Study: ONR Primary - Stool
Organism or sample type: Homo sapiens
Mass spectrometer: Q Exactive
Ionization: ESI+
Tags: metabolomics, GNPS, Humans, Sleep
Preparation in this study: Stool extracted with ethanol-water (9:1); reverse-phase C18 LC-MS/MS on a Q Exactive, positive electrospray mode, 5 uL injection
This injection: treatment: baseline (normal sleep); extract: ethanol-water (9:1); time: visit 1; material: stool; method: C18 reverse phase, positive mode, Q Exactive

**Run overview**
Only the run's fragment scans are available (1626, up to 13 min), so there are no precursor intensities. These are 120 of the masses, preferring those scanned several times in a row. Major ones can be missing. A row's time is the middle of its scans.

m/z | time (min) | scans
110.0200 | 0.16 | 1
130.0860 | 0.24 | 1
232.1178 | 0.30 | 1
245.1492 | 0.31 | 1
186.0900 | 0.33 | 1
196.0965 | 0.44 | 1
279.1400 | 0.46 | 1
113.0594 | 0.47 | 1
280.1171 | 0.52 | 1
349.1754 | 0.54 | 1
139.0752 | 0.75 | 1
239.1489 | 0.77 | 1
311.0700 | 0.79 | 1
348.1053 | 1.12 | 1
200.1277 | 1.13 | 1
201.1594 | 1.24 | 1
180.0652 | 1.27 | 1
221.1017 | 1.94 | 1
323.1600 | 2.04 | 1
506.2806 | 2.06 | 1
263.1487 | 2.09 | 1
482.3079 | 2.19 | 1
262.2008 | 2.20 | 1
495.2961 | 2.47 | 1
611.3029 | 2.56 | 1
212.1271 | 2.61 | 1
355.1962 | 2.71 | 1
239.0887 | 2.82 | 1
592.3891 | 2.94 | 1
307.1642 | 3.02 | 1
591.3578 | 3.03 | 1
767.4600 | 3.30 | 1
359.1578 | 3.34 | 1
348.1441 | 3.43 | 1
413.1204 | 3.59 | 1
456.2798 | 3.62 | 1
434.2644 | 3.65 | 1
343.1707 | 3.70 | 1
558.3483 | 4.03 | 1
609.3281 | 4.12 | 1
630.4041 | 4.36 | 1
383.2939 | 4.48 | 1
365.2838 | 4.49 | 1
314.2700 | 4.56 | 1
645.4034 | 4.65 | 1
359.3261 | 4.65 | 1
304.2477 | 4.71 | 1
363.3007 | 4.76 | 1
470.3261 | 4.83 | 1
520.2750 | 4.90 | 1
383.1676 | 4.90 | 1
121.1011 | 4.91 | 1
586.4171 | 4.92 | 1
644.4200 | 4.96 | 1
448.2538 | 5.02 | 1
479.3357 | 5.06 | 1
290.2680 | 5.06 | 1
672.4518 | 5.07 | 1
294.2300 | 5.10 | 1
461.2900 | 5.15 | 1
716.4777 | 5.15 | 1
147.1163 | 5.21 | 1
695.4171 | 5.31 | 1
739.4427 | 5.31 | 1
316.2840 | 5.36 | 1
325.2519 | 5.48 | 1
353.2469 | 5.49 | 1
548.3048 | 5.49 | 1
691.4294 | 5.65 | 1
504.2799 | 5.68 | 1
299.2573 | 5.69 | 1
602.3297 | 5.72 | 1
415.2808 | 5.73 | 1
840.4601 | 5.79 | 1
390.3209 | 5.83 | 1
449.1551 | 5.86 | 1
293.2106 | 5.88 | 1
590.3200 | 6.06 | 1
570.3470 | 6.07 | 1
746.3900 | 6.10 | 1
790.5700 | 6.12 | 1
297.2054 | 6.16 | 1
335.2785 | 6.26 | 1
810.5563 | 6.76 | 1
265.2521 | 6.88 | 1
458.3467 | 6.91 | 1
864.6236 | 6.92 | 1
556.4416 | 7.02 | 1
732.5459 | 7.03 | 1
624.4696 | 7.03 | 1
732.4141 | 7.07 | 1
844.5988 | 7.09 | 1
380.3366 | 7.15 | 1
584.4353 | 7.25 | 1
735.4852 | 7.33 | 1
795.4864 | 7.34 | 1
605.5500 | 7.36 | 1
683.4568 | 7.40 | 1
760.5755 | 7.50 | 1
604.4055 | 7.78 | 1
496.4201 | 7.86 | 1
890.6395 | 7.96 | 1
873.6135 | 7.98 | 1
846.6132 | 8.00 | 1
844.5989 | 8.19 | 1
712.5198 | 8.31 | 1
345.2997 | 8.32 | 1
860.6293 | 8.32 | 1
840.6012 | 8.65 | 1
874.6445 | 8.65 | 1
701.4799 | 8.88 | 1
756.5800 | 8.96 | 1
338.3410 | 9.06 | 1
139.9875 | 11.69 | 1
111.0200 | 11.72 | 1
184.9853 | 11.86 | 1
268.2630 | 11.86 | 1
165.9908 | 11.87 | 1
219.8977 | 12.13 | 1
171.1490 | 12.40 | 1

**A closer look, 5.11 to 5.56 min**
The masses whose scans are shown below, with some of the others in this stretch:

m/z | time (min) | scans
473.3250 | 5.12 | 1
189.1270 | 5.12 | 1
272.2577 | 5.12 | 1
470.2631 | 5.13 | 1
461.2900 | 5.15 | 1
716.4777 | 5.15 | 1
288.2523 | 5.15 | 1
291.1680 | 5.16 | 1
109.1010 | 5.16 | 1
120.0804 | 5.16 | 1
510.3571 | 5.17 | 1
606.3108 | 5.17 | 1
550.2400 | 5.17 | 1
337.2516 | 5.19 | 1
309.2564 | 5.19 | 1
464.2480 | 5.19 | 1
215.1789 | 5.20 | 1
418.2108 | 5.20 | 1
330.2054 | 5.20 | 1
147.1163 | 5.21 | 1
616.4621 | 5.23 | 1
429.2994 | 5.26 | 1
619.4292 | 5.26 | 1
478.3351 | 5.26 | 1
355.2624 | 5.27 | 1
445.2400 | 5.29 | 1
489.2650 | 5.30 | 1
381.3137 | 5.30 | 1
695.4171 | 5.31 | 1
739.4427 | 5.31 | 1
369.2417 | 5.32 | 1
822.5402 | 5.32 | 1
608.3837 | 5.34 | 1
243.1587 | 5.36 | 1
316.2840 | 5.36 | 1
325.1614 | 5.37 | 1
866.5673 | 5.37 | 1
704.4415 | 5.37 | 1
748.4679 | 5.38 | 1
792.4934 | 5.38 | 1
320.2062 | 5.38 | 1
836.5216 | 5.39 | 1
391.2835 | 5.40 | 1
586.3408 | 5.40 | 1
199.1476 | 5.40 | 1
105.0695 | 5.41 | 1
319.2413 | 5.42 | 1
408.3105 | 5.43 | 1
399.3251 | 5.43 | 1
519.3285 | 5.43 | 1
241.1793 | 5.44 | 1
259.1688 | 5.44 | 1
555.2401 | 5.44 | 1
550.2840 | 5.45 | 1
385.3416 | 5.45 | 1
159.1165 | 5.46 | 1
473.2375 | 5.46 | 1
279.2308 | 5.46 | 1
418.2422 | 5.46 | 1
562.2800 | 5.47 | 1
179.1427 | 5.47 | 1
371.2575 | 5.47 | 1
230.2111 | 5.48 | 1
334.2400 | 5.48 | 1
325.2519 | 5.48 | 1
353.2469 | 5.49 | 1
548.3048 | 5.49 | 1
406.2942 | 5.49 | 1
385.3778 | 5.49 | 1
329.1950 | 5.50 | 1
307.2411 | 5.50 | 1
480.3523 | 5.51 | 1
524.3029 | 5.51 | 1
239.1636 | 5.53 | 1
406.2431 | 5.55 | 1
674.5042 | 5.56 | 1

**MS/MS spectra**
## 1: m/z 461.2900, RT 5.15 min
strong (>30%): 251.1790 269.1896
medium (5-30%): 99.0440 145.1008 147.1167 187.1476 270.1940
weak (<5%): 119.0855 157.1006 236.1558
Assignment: Ion C27H41O6+, likely [M+H]+ of C27H40O6; structure open. Likely class: Steroids and steroid derivatives.
Peak formulas, by exact mass:
- m/z 269.1896 C19H25O+
- m/z 251.1790 C19H23+
- m/z 187.1476 C14H19+
- m/z 157.1006 C12H13+
- m/z 147.1167 C11H15+
- m/z 145.1008 C11H13+
- m/z 119.0855 C9H11+
- m/z 99.0440 C5H7O2+

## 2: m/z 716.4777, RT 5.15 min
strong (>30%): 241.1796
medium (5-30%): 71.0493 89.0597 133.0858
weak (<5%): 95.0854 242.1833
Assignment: Ion C34H70NO14+, likely [M+NH4]+ of C34H66O14; structure open.
Peak formulas, by exact mass:
- m/z 241.1796 C14H25O3+
- m/z 95.0854 C7H11+
- m/z 89.0597 C4H9O2+
- m/z 71.0493 C4H7O+

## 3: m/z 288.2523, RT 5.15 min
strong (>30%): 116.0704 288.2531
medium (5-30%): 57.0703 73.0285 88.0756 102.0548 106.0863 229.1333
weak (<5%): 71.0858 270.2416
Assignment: Ion C16H34NO3+, likely [M+H]+ of C16H33NO3; structure open.
Peak formulas, by exact mass:
- m/z 288.2531 C16H34NO3+ precursor
- m/z 270.2416 C16H32NO2+ (loss of H2O)
- m/z 116.0704 C5H10NO2+
- m/z 106.0863 C4H12NO2+
- m/z 102.0548 C4H8NO2+
- m/z 88.0756 C4H10NO+
- m/z 73.0285 C3H5O2+
- m/z 71.0858 C5H11+
- m/z 57.0703 C4H9+

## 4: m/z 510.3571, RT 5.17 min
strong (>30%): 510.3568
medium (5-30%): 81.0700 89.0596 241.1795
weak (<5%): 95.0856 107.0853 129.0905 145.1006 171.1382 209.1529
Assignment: Ion formula probably C32H48NO4+.
Peak formulas, by exact mass:
- m/z 510.3568 C32H48NO4+ precursor
- m/z 241.1795 C14H25O3+
- m/z 209.1529 C13H21O2+
- m/z 171.1382 C10H19O2+
- m/z 145.1006 C11H13+
- m/z 129.0905 C7H13O2+
- m/z 107.0853 C8H11+
- m/z 95.0856 C7H11+
- m/z 81.0700 C6H9+

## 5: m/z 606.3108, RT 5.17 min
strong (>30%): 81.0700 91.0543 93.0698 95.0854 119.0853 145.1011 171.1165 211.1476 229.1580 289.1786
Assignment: Composition C28H48NO13+; not identified further.
Peak formulas, by exact mass:
- m/z 289.1786 C18H25O3+
- m/z 229.1580 C16H21O+
- m/z 211.1476 C16H19+
- m/z 171.1165 C13H15+
- m/z 145.1011 C11H13+
- m/z 119.0853 C9H11+
- m/z 95.0854 C7H11+
- m/z 93.0698 C7H9+
- m/z 91.0543 C7H7+
- m/z 81.0700 C6H9+

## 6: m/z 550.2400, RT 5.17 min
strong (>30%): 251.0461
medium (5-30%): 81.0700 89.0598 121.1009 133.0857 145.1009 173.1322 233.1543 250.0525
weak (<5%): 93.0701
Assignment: Low-mass fragments fit 173.1322 C13H17+, 145.1009 C11H13+, 121.1009 C9H13+, 89.0598 C4H9O2+, 81.0700 C6H9+. Formula candidates: C24H41NO11P+, score 0.46; C29H37NNaO8+, score 0.14. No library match.

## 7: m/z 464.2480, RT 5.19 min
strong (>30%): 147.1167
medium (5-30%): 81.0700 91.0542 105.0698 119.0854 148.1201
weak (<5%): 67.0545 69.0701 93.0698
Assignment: Ion C21H38NO10+, likely [M+NH4]+ of C21H34O10; structure open. Likely class: Carboxylic acids and derivatives.
Peak formulas, by exact mass:
- m/z 147.1167 C11H15+
- m/z 119.0854 C9H11+
- m/z 105.0698 C8H9+
- m/z 93.0698 C7H9+
- m/z 91.0542 C7H7+
- m/z 81.0700 C6H9+
- m/z 69.0701 C5H9+
- m/z 67.0545 C5H7+

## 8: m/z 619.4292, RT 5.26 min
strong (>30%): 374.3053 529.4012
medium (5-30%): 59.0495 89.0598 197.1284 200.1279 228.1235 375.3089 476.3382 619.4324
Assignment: Low-mass fragments fit 89.0598 C4H9O2+, 59.0495 C3H7O+. Formula: undetermined. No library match.

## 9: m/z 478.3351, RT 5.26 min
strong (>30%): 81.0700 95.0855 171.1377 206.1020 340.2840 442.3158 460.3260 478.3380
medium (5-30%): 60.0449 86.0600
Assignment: Losses from the precursor: H2O to 460.3260. Formula candidates: C24H48NO8+, score 0.88. If C24H48NO8+: fragments: 460.3260 C24H46NO7+, 442.3158 C24H44NO6+, 340.2840 C20H38NO3+, 206.1020 C8H16NO5+, 171.1377 C10H19O2+, 95.0855 C7H11+, 86.0600 C4H8NO+, 81.0700 C6H9+, 60.0449 C2H6NO+. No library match.

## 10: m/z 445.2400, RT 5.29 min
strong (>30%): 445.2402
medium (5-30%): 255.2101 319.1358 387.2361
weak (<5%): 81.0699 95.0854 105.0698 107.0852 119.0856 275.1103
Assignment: Low-mass fragments fit 119.0856 C9H11+, 107.0852 C8H11+, 105.0698 C8H9+, 95.0854 C7H11+, 81.0699 C6H9+. Formula candidates: C26H37O4S+, score 0.43; C20H38NaO9+, score 0.23. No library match.

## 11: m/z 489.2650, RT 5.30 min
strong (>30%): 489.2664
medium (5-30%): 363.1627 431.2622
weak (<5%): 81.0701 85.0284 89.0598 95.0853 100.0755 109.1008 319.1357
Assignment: Tentatively CCCCCCCC(=O)OCCOCCOCCOCCOCCOCCOCC(=O)O or a related isomer (C22H42O10, [M+Na]+).
Structure candidates for C22H42O10 [M+Na]+, most likely first:
- CCCCCCCC(=O)OCCOCCOCCOCCOCCOCCOCC(=O)O 0.43
- CCCCC(CC)C(=O)OCCOCCOCCOCCOCCOCCOCC(=O)O 0.28
- not listed 0.29
Peak formulas, by exact mass:
- m/z 489.2664 C22H42NaO10+ precursor
- m/z 363.1627 C14H28NaO9+
- m/z 319.1357 C12H24NaO8+
- m/z 109.1008 C8H13+
- m/z 95.0853 C7H11+
- m/z 89.0598 C4H9O2+
- m/z 85.0284 C4H5O2+
- m/z 81.0701 C6H9+

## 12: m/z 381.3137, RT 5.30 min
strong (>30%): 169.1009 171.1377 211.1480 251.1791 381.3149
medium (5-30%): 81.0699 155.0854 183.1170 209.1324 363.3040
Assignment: Composition C27H41O+; not identified further.
Peak formulas, by exact mass:
- m/z 381.3149 C27H41O+ precursor
- m/z 363.3040 C27H39+ (loss of H2O)
- m/z 251.1791 C19H23+
- m/z 211.1480 C16H19+
- m/z 209.1324 C16H17+
- m/z 183.1170 C14H15+
- m/z 169.1009 C13H13+
- m/z 155.0854 C12H11+
- m/z 81.0699 C6H9+

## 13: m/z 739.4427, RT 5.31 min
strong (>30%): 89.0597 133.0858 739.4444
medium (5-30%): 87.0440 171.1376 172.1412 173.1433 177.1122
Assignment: Low-mass fragments fit 171.1376 C10H19O2+, 89.0597 C4H9O2+, 87.0440 C4H7O2+. Formula candidates: C43H63O10+, score 0.09. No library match.

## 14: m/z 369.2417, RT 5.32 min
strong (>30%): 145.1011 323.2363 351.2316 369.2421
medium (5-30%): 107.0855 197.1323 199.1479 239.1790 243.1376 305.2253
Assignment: Composition C24H33O3+; not identified further.
Peak formulas, by exact mass:
- m/z 369.2421 C24H33O3+ precursor
- m/z 351.2316 C24H31O2+ (loss of H2O)
- m/z 323.2363 C23H31O+ (loss of CH2O2)
- m/z 305.2253 C23H29+ (loss of CH2O2 + H2O)
- m/z 243.1376 C16H19O2+
- m/z 239.1790 C18H23+
- m/z 199.1479 C15H19+
- m/z 197.1323 C15H17+
- m/z 145.1011 C11H13+
- m/z 107.0855 C8H11+

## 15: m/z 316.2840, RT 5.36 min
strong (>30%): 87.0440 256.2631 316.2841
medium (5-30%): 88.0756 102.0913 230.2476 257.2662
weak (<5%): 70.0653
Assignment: Tentatively 2-[dodecyl(2-hydroxyethyl)amino]ethyl acetate, CCCCCCCCCCCCN(CCO)CCOC(C)=O or a related isomer (C18H37NO3, [M+H]+).
Peak formulas, by exact mass:
- m/z 316.2841 C18H38NO3+ precursor
- m/z 256.2631 C16H34NO+ (loss of C2H4O2)
- m/z 230.2476 C14H32NO+ (loss of C4H6O2)
- m/z 102.0913 C5H12NO+
- m/z 88.0756 C4H10NO+
- m/z 87.0440 C4H7O2+
- m/z 70.0653 C4H8N+

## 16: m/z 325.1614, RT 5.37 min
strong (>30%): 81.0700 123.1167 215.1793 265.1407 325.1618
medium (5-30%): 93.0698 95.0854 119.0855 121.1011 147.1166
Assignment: Ion C15H26NaO6+, likely [M+Na]+ of C15H26O6; structure open.
Peak formulas, by exact mass:
- m/z 325.1618 C15H26NaO6+ precursor
- m/z 265.1407 C13H22NaO4+ (loss of C2H4O2)
- m/z 147.1166 C11H15+
- m/z 123.1167 C9H15+
- m/z 121.1011 C9H13+
- m/z 119.0855 C9H11+
- m/z 95.0854 C7H11+
- m/z 93.0698 C7H9+
- m/z 81.0700 C6H9+

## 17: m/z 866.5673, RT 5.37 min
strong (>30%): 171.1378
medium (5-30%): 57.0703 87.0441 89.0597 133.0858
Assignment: Likely CCCCCCCC(=O)OCCOCCOCCOCCOCCOCCOCCOCCOCCOCCOCCOCCOCCOCCOCCOCCO (C40H80O18, [M+NH4]+). Likely class: Fatty Acyls.
Structure candidates for C40H80O18 [M+NH4]+, most likely first:
- CCCCCCCC(=O)OCCOCCOCCOCCOCCOCCOCCOCCOCCOCCOCCOCCOCCOCCOCCOCCO 0.73
- not listed 0.27
Peak formulas, by exact mass:
- m/z 171.1378 C10H19O2+ (*CCOC(=O)CCCCCCC)
- m/z 89.0597 C4H9O2+ (*CCOCCO)
- m/z 87.0441 C4H7O2+
- m/z 57.0703 C4H9+ (*CCCC)

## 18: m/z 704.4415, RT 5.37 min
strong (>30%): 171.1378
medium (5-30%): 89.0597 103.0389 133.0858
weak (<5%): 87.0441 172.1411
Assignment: Tentatively CCCCCCCC(=O)OCCOCCOCCOCCOCCOCCOCCOCCOCCOCCOCCOCC(=O)O (C32H62O15, [M+NH4]+).
Structure candidates for C32H62O15 [M+NH4]+, most likely first:
- CCCCCCCC(=O)OCCOCCOCCOCCOCCOCCOCCOCCOCCOCCOCCOCC(=O)O 0.54
- CCCCCCCC(=O)OCCOC(=O)COCCOCCOCCOCCOCCOCCOCCOCCOCCOCCO (in silico) 0.03
- not listed 0.43
Peak formulas, by exact mass:
- m/z 171.1378 C10H19O2+
- m/z 103.0389 C4H7O3+
- m/z 89.0597 C4H9O2+
- m/z 87.0441 C4H7O2+

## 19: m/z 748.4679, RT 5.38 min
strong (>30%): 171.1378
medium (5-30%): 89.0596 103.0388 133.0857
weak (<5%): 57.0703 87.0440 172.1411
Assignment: Ion C34H70NO16+, likely [M+NH4]+ of C34H66O16; structure open.
Structure candidates for C34H66O16 [M+NH4]+, most likely first:
- CCCCCCCC(=O)OCCOCCOCCOCCOCCOCCOCCOCCOCCOCCOCCOCCOCC(=O)O 0.46
- not listed 0.54
Peak formulas, by exact mass:
- m/z 171.1378 C10H19O2+
- m/z 103.0388 C4H7O3+
- m/z 89.0596 C4H9O2+
- m/z 87.0440 C4H7O2+
- m/z 57.0703 C4H9+

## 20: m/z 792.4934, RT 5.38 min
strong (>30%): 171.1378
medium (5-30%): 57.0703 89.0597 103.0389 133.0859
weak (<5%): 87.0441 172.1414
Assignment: Ion C36H74NO17+, likely [M+NH4]+ of C36H70O17; structure open.
Peak formulas, by exact mass:
- m/z 171.1378 C10H19O2+
- m/z 103.0389 C4H7O3+
- m/z 89.0597 C4H9O2+
- m/z 87.0441 C4H7O2+
- m/z 57.0703 C4H9+

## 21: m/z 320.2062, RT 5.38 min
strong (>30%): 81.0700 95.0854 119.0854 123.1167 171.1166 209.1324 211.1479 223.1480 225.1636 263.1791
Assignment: Elutes with scan 16, and the two masses fit one molecule, C15H26O6, as [M+Na]+ there and [M+NH4]+ here. So this ion is probably C15H30NO6+.

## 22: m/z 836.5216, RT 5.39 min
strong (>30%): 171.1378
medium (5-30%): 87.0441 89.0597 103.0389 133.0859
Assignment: Ion C38H78NO18+, likely [M+NH4]+ of C38H74O18; structure open.
Structure candidates for C38H74O18 [M+NH4]+, most likely first:
- CCCCCCCC(=O)OCCOCCOCCOCCOCCOCCOCCOCCOCCOCCOCCOCCOCCOCCOCC(=O)O (in silico) 0.09
- CC(C)(C)OC(=O)COCCOCCOCCOCCOCCOCCOCCOCCOCCOCCOCCOCCOCCOCC(=O)OC(C)(C)C 0.04
- CCCCC(CC)C(=O)OCCOCCOCCOCCOCCOCCOCCOCCOCCOCCOCCOCCOCCOCCOCC(=O)O (in silico) 0.03
- not listed 0.84
Peak formulas, by exact mass:
- m/z 171.1378 C10H19O2+
- m/z 103.0389 C4H7O3+
- m/z 89.0597 C4H9O2+
- m/z 87.0441 C4H7O2+

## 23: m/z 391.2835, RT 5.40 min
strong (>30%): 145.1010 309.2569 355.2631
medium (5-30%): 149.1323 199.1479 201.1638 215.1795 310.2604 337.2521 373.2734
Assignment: Putatively 12-Ketolithocholic acid (C24H38O4, [M+H]+): C12(C)C(=O)CC3C(CCC4CC(O)CCC43C)C1CCC2C(C)CCC(=O)O.
Peak formulas, by exact mass:
- m/z 373.2734 C24H37O3+ (loss of H2O)
- m/z 355.2631 C24H35O2+ (loss of 2 H2O)
- m/z 337.2521 C24H33O+ (loss of 3 H2O)
- m/z 309.2569 C23H33+
- m/z 215.1795 C16H23+
- m/z 201.1638 C15H21+
- m/z 199.1479 C15H19+
- m/z 149.1323 C11H17+
- m/z 145.1010 C11H13+

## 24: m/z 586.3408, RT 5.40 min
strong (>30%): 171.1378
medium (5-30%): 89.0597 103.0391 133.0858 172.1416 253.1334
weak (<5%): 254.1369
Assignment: Low-mass fragments fit 171.1378 C10H19O2+, 103.0391 C4H7O3+, 89.0597 C4H9O2+. Formula candidates: C30H52NO8S+, score 0.09. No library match.

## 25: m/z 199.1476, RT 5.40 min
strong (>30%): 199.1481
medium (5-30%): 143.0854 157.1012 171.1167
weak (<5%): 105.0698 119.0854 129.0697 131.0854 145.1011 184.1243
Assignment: Composition C15H19+; not identified further. May be an in-source fragment.
Peak formulas, by exact mass:
- m/z 199.1481 C15H19+ precursor
- m/z 184.1243 C14H16+•
- m/z 171.1167 C13H15+ (loss of C2H4)
- m/z 157.1012 C12H13+ (loss of C3H6)
- m/z 145.1011 C11H13+ (loss of C4H6)
- m/z 143.0854 C11H11+ (loss of C4H8)
- m/z 131.0854 C10H11+ (loss of C5H8)
- m/z 129.0697 C10H9+ (loss of C5H10)
- m/z 119.0854 C9H11+ (loss of C6H8)
- m/z 105.0698 C8H9+ (loss of C7H10)

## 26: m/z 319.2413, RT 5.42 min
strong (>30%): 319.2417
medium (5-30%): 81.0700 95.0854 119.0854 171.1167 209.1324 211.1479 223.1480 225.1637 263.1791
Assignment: Composition C24H31+; not identified further.
Peak formulas, by exact mass:
- m/z 319.2417 C24H31+ precursor
- m/z 263.1791 C20H23+ (loss of C4H8)
- m/z 225.1637 C17H21+ (loss of C7H10)
- m/z 223.1480 C17H19+ (loss of C7H12)
- m/z 211.1479 C16H19+
- m/z 209.1324 C16H17+
- m/z 171.1167 C13H15+
- m/z 119.0854 C9H11+
- m/z 95.0854 C7H11+
- m/z 81.0700 C6H9+

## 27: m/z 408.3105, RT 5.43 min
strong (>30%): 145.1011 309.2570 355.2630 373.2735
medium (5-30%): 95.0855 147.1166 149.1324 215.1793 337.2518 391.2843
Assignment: Appears at about the same time as scan 23, and together they fit one molecule, C24H38O4, as [M+H]+ there and [M+NH4]+ here. C24H38O4, [M+NH4]+: 12-Ketolithocholic acid or an isomer (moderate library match). CC(CCC(=O)O)C1CCC2C3CCC4CC(O)CCC4(C)C3CC(=O)C12C.
Peak formulas, by exact mass:
- m/z 391.2843 C24H39O4+ (loss of NH3)
- m/z 373.2735 C24H37O3+ (loss of H2O + NH3)
- m/z 355.2630 C24H35O2+ (loss of 2 H2O + NH3)
- m/z 337.2518 C24H33O+
- m/z 309.2570 C23H33+
- m/z 215.1793 C16H23+
- m/z 149.1324 C11H17+
- m/z 147.1166 C11H15+
- m/z 145.1011 C11H13+
- m/z 95.0855 C7H11+

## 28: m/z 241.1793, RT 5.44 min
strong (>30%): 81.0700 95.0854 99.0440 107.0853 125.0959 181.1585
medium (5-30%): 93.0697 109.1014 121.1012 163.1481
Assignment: Ion C14H25O3+, likely [M+H]+ of C14H24O3; structure open.
Peak formulas, by exact mass:
- m/z 181.1585 C12H21O+ (loss of C2H4O2)
- m/z 163.1481 C12H19+ (loss of C2H6O3)
- m/z 125.0959 C8H13O+
- m/z 121.1012 C9H13+
- m/z 109.1014 C8H13+
- m/z 107.0853 C8H11+
- m/z 99.0440 C5H7O2+
- m/z 95.0854 C7H11+
- m/z 93.0697 C7H9+
- m/z 81.0700 C6H9+

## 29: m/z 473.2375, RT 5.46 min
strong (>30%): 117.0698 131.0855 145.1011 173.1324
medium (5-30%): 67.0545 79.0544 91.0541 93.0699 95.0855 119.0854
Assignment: Ion C23H37O10+, likely [M+H]+ of C23H36O10; structure open.
Structure candidates for C23H36O10 [M+H]+, most likely first:
- C=CCC(CC(CC(CC(CC(C)OC(C)=O)OC(C)=O)OC(C)=O)OC(C)=O)OC(C)=O 0.12
- not listed 0.88
Peak formulas, by exact mass:
- m/z 173.1324 C13H17+
- m/z 145.1011 C11H13+
- m/z 131.0855 C10H11+
- m/z 119.0854 C9H11+
- m/z 117.0698 C9H9+
- m/z 95.0855 C7H11+
- m/z 93.0699 C7H9+
- m/z 91.0541 C7H7+
- m/z 79.0544 C6H7+
- m/z 67.0545 C5H7+

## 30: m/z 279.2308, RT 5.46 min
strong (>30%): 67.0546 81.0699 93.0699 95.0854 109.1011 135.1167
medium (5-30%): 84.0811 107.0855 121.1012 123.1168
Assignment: C18H30O2, seen as [M+H]+: FA 18:3.
Peak formulas, by exact mass:
- m/z 135.1167 C10H15+
- m/z 123.1168 C9H15+
- m/z 121.1012 C9H13+
- m/z 109.1011 C8H13+
- m/z 107.0855 C8H11+
- m/z 95.0854 C7H11+
- m/z 93.0699 C7H9+
- m/z 81.0699 C6H9+
- m/z 67.0546 C5H7+

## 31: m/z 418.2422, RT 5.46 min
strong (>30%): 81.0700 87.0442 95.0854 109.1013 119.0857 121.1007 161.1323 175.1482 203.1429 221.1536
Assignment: Ion C20H36NO8+, likely [M+NH4]+ of C20H32O8; structure open.
Peak formulas, by exact mass:
- m/z 221.1536 C14H21O2+
- m/z 203.1429 C14H19O+
- m/z 175.1482 C13H19+
- m/z 161.1323 C12H17+
- m/z 121.1007 C9H13+
- m/z 119.0857 C9H11+
- m/z 109.1013 C8H13+
- m/z 95.0854 C7H11+
- m/z 87.0442 C4H7O2+
- m/z 81.0700 C6H9+

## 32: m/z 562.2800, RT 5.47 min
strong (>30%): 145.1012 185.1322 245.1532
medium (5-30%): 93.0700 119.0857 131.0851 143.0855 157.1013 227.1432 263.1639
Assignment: Low-mass fragments fit 157.1013 C12H13+, 145.1012 C11H13+, 143.0855 C11H11+, 131.0851 C10H11+, 119.0857 C9H11+, 93.0700 C7H9+. Formula candidates: C33H40NO7+, score 0.42. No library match.

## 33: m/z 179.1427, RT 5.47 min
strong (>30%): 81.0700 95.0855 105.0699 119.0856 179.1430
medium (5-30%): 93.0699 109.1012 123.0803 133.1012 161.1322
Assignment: Losses from the precursor: H2O to 161.1322, C4H8 to 123.0803. Low-mass fragments fit 161.1322 C12H17+, 123.0803 C8H11O+, 119.0856 C9H11+, 109.1012 C8H13+, 105.0699 C8H9+, 95.0855 C7H11+, 93.0699 C7H9+, 81.0700 C6H9+. Formula: undetermined. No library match.

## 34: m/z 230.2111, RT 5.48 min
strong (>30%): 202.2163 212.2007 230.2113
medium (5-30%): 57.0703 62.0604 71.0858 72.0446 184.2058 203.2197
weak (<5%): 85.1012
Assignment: Ion C13H28NO2+, likely [M+H]+ of C13H27NO2; structure open.
Peak formulas, by exact mass:
- m/z 230.2113 C13H28NO2+ precursor
- m/z 212.2007 C13H26NO+ (loss of H2O)
- m/z 202.2163 C12H28NO+ (loss of CO)
- m/z 184.2058 C12H26N+ (loss of CH2O2)
- m/z 85.1012 C6H13+
- m/z 72.0446 C3H6NO+
- m/z 71.0858 C5H11+
- m/z 62.0604 C2H8NO+
- m/z 57.0703 C4H9+

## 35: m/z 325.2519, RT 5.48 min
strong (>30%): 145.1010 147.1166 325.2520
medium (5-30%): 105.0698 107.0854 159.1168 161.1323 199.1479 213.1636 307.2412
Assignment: Composition C23H33O+; not identified further.
Peak formulas, by exact mass:
- m/z 325.2520 C23H33O+ precursor
- m/z 307.2412 C23H31+ (loss of H2O)
- m/z 213.1636 C16H21+
- m/z 199.1479 C15H19+
- m/z 161.1323 C12H17+
- m/z 159.1168 C12H15+
- m/z 147.1166 C11H15+
- m/z 145.1010 C11H13+
- m/z 107.0854 C8H11+
- m/z 105.0698 C8H9+

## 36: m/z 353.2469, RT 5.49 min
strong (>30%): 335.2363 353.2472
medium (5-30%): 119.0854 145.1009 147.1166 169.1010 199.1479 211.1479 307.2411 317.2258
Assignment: Composition C24H33O2+; not identified further. May be an in-source fragment.
Peak formulas, by exact mass:
- m/z 353.2472 C24H33O2+ precursor
- m/z 335.2363 C24H31O+ (loss of H2O)
- m/z 317.2258 C24H29+ (loss of 2 H2O)
- m/z 307.2411 C23H31+ (loss of CH2O2)
- m/z 211.1479 C16H19+
- m/z 199.1479 C15H19+
- m/z 169.1010 C13H13+
- m/z 147.1166 C11H15+
- m/z 145.1009 C11H13+
- m/z 119.0854 C9H11+

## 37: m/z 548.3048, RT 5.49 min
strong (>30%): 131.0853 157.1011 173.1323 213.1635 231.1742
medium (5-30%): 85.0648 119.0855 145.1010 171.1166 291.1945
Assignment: Ion C26H46NO11+, likely [M+NH4]+ of C26H42O11; structure open.
Peak formulas, by exact mass:
- m/z 291.1945 C18H27O3+
- m/z 231.1742 C16H23O+
- m/z 213.1635 C16H21+
- m/z 173.1323 C13H17+
- m/z 171.1166 C13H15+
- m/z 157.1011 C12H13+
- m/z 145.1010 C11H13+
- m/z 131.0853 C10H11+
- m/z 119.0855 C9H11+
- m/z 85.0648 C5H9O+

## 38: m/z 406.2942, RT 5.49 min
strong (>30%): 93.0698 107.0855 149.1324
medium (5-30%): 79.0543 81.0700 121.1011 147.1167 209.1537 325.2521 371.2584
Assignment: Composition C24H40NO4+; not identified further.
Peak formulas, by exact mass:
- m/z 371.2584 C24H35O3+ (loss of H2O + NH3)
- m/z 325.2521 C23H33O+
- m/z 209.1537 C13H21O2+
- m/z 149.1324 C11H17+
- m/z 147.1167 C11H15+
- m/z 121.1011 C9H13+
- m/z 107.0855 C8H11+
- m/z 93.0698 C7H9+
- m/z 81.0700 C6H9+
- m/z 79.0543 C6H7+

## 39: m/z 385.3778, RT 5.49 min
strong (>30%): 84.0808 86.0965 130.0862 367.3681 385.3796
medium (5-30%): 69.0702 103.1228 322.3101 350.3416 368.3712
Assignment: Ion C23H49N2O2+, likely [M+H]+ of C23H48N2O2; structure open.
Structure candidates for C23H48N2O2 [M+H]+, most likely first:
- CCCCCCC(O)CCCCCCCCCCC(=O)NCCCCCN (in silico) 0.06
- CCCCCCCCC(O)CCCCCCCCC(=O)NCCCCCN (in silico) 0.03
- CCCCCCCCCCCC(O)CCCCCC(=O)NCCCCCN (in silico) 0.03
- CCCCCCCCCC(O)CCCCCCCC(=O)NCCCCCN (in silico) 0.03
- not listed 0.85
Peak formulas, by exact mass:
- m/z 385.3796 C23H49N2O2+ precursor
- m/z 367.3681 C23H47N2O+ (loss of H2O)
- m/z 350.3416 C23H44NO+ (loss of H2O + NH3)
- m/z 322.3101 C21H40NO+
- m/z 130.0862 C6H12NO2+
- m/z 103.1228 C5H15N2+
- m/z 86.0965 C5H12N+
- m/z 84.0808 C5H10N+
- m/z 69.0702 C5H9+

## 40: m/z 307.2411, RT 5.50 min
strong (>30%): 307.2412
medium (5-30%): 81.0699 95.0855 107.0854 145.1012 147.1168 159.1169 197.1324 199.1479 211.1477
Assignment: Composition C23H31+; not identified further. May be an in-source fragment.
Peak formulas, by exact mass:
- m/z 307.2412 C23H31+ precursor
- m/z 211.1477 C16H19+ (loss of C7H12)
- m/z 199.1479 C15H19+
- m/z 197.1324 C15H17+
- m/z 159.1169 C12H15+
- m/z 147.1168 C11H15+
- m/z 145.1012 C11H13+
- m/z 107.0854 C8H11+
- m/z 95.0855 C7H11+
- m/z 81.0699 C6H9+

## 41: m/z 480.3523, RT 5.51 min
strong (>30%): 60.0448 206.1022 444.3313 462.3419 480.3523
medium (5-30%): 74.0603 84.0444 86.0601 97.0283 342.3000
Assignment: Composition C24H50NO8+; not identified further.
Peak formulas, by exact mass:
- m/z 480.3523 C24H50NO8+ precursor
- m/z 462.3419 C24H48NO7+ (loss of H2O)
- m/z 444.3313 C24H46NO6+ (loss of 2 H2O)
- m/z 342.3000 C20H40NO3+
- m/z 206.1022 C8H16NO5+
- m/z 97.0283 C5H5O2+
- m/z 86.0601 C4H8NO+
- m/z 84.0444 C4H6NO+
- m/z 74.0603 C3H8NO+
- m/z 60.0448 C2H6NO+

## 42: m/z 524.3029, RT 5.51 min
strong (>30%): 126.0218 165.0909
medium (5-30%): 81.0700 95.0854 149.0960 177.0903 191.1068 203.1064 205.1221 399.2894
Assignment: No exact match. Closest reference: Taurolithocholic acid, CC(CCC(O)=NCCS(=O)(=O)O)C1CCC2C3CCC4CC(O)CCC4(C)C3CCC12C ([M+H-H2O]+ 466.2986), shifted by +58.0055 (+C2H2O2). That gives C28H46NO6S+. The scaffold is a hypothesis.
Peak formulas, by exact mass:
- m/z 399.2894 C26H39O3+
- m/z 205.1221 C13H17O2+
- m/z 203.1064 C13H15O2+
- m/z 191.1068 C12H15O2+
- m/z 177.0903 C11H13O2+
- m/z 165.0909 C10H13O2+
- m/z 126.0218 C2H8NO3S+
- m/z 95.0854 C7H11+
- m/z 81.0700 C6H9+

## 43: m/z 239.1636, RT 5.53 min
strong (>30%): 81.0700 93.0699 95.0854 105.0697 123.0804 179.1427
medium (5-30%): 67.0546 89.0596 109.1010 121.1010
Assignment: Ion C14H23O3+, likely [M+H]+ of C14H22O3; structure open.
Peak formulas, by exact mass:
- m/z 179.1427 C12H19O+ (loss of C2H4O2)
- m/z 123.0804 C8H11O+
- m/z 121.1010 C9H13+
- m/z 109.1010 C8H13+
- m/z 105.0697 C8H9+
- m/z 95.0854 C7H11+
- m/z 93.0699 C7H9+
- m/z 81.0700 C6H9+
- m/z 67.0546 C5H7+

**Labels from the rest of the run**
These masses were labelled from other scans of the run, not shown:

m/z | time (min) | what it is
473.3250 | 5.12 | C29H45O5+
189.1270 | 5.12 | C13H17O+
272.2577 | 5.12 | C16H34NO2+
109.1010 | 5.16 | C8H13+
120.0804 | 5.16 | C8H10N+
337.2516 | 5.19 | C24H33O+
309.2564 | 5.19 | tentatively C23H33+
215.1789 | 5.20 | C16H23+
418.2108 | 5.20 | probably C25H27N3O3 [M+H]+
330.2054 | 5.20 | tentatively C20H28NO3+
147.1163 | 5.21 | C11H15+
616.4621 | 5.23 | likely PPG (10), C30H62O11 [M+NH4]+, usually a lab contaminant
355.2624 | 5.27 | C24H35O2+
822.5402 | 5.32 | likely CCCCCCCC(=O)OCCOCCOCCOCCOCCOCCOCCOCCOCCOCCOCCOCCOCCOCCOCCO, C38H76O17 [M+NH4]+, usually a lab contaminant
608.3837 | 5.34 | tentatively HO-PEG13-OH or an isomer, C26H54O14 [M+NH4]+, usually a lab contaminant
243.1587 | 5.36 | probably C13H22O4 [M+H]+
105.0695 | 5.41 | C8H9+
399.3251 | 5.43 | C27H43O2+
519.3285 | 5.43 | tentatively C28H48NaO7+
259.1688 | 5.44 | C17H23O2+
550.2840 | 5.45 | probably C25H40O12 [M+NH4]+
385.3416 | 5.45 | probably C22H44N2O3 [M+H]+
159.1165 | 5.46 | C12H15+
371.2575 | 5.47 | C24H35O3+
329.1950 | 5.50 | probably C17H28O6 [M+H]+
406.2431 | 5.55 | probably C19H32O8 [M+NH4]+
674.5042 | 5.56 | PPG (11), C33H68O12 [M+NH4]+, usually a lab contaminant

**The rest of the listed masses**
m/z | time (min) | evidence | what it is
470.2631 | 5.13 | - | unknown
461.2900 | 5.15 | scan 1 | probably C27H40O6 [M+H]+
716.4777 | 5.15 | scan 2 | probably C34H66O14 [M+NH4]+
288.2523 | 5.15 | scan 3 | probably C16H33NO3 [M+H]+
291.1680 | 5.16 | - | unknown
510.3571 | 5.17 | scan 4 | tentatively C32H48NO4+
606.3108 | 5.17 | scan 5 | C28H48NO13+
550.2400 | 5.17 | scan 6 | unknown
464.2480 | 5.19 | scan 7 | probably C21H34O10 [M+NH4]+
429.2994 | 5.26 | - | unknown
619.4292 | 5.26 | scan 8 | unknown
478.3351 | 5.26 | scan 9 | unknown
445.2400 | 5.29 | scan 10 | unknown
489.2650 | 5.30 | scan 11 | tentatively CCCCCCCC(=O)OCCOCCOCCOCCOCCOCCOCC(=O)O or an isomer, C22H42O10 [M+Na]+, usually a lab contaminant
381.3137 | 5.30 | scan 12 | C27H41O+
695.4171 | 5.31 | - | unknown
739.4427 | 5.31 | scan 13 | unknown
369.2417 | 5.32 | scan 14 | C24H33O3+
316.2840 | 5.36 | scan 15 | tentatively 2-[dodecyl(2-hydroxyethyl)amino]ethyl acetate or an isomer, C18H37NO3 [M+H]+, usually a lab contaminant
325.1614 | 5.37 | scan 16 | probably C15H26O6 [M+Na]+
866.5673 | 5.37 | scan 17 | likely CCCCCCCC(=O)OCCOCCOCCOCCOCCOCCOCCOCCOCCOCCOCCOCCOCCOCCOCCOCCO, C40H80O18 [M+NH4]+, usually a lab contaminant
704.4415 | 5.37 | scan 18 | tentatively CCCCCCCC(=O)OCCOCCOCCOCCOCCOCCOCCOCCOCCOCCOCCOCC(=O)O, C32H62O15 [M+NH4]+, usually a lab contaminant
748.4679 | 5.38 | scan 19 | probably C34H66O16 [M+NH4]+
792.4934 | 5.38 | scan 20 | probably C36H70O17 [M+NH4]+
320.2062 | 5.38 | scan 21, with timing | probably [M+NH4]+ of the molecule that gives 325.1614 (C15H26O6)
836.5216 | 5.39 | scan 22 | probably C38H74O18 [M+NH4]+
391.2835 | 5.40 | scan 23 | putatively 12-Ketolithocholic acid, C24H38O4 [M+H]+
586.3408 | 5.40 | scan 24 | unknown
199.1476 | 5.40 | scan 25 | C15H19+
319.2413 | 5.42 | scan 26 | C24H31+
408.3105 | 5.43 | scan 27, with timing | probably [M+NH4]+ of the molecule that gives 391.2835 (putatively 12-Ketolithocholic acid)
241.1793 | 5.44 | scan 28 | probably C14H24O3 [M+H]+
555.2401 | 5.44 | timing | probably [M+Na]+ of the molecule that gives 550.2840 (C25H40O12)
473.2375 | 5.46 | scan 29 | probably C23H36O10 [M+H]+
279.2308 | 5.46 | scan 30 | putatively FA 18:3, C18H30O2 [M+H]+
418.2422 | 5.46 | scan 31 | probably C20H32O8 [M+NH4]+
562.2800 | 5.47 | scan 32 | unknown
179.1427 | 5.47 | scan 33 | unknown
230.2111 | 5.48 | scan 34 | probably C13H27NO2 [M+H]+
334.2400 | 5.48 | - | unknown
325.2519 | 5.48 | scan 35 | C23H33O+
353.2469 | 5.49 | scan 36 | C24H33O2+
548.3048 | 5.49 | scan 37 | probably C26H42O11 [M+NH4]+
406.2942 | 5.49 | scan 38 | C24H40NO4+
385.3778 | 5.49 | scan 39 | probably C23H48N2O2 [M+H]+
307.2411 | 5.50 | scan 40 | probably C23H31+
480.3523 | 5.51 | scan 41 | C24H50NO8+
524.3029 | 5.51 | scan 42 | C28H46NO6S+
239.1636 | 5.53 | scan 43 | probably C14H22O3 [M+H]+

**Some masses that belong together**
- At 5.37 min, 2 masses probably come from one molecule, C15H26O6: 325.1614 [M+Na]+ and 320.2062 [M+NH4]+.
- At 5.40 min, 2 masses probably come from one molecule, putatively 12-Ketolithocholic acid (C24H38O4): 391.2835 [M+H]+ and 408.3105 [M+NH4]+.
- At 5.45 min, 2 masses probably come from one molecule, C25H40O12: 550.2840 [M+NH4]+ and 555.2401 [M+Na]+.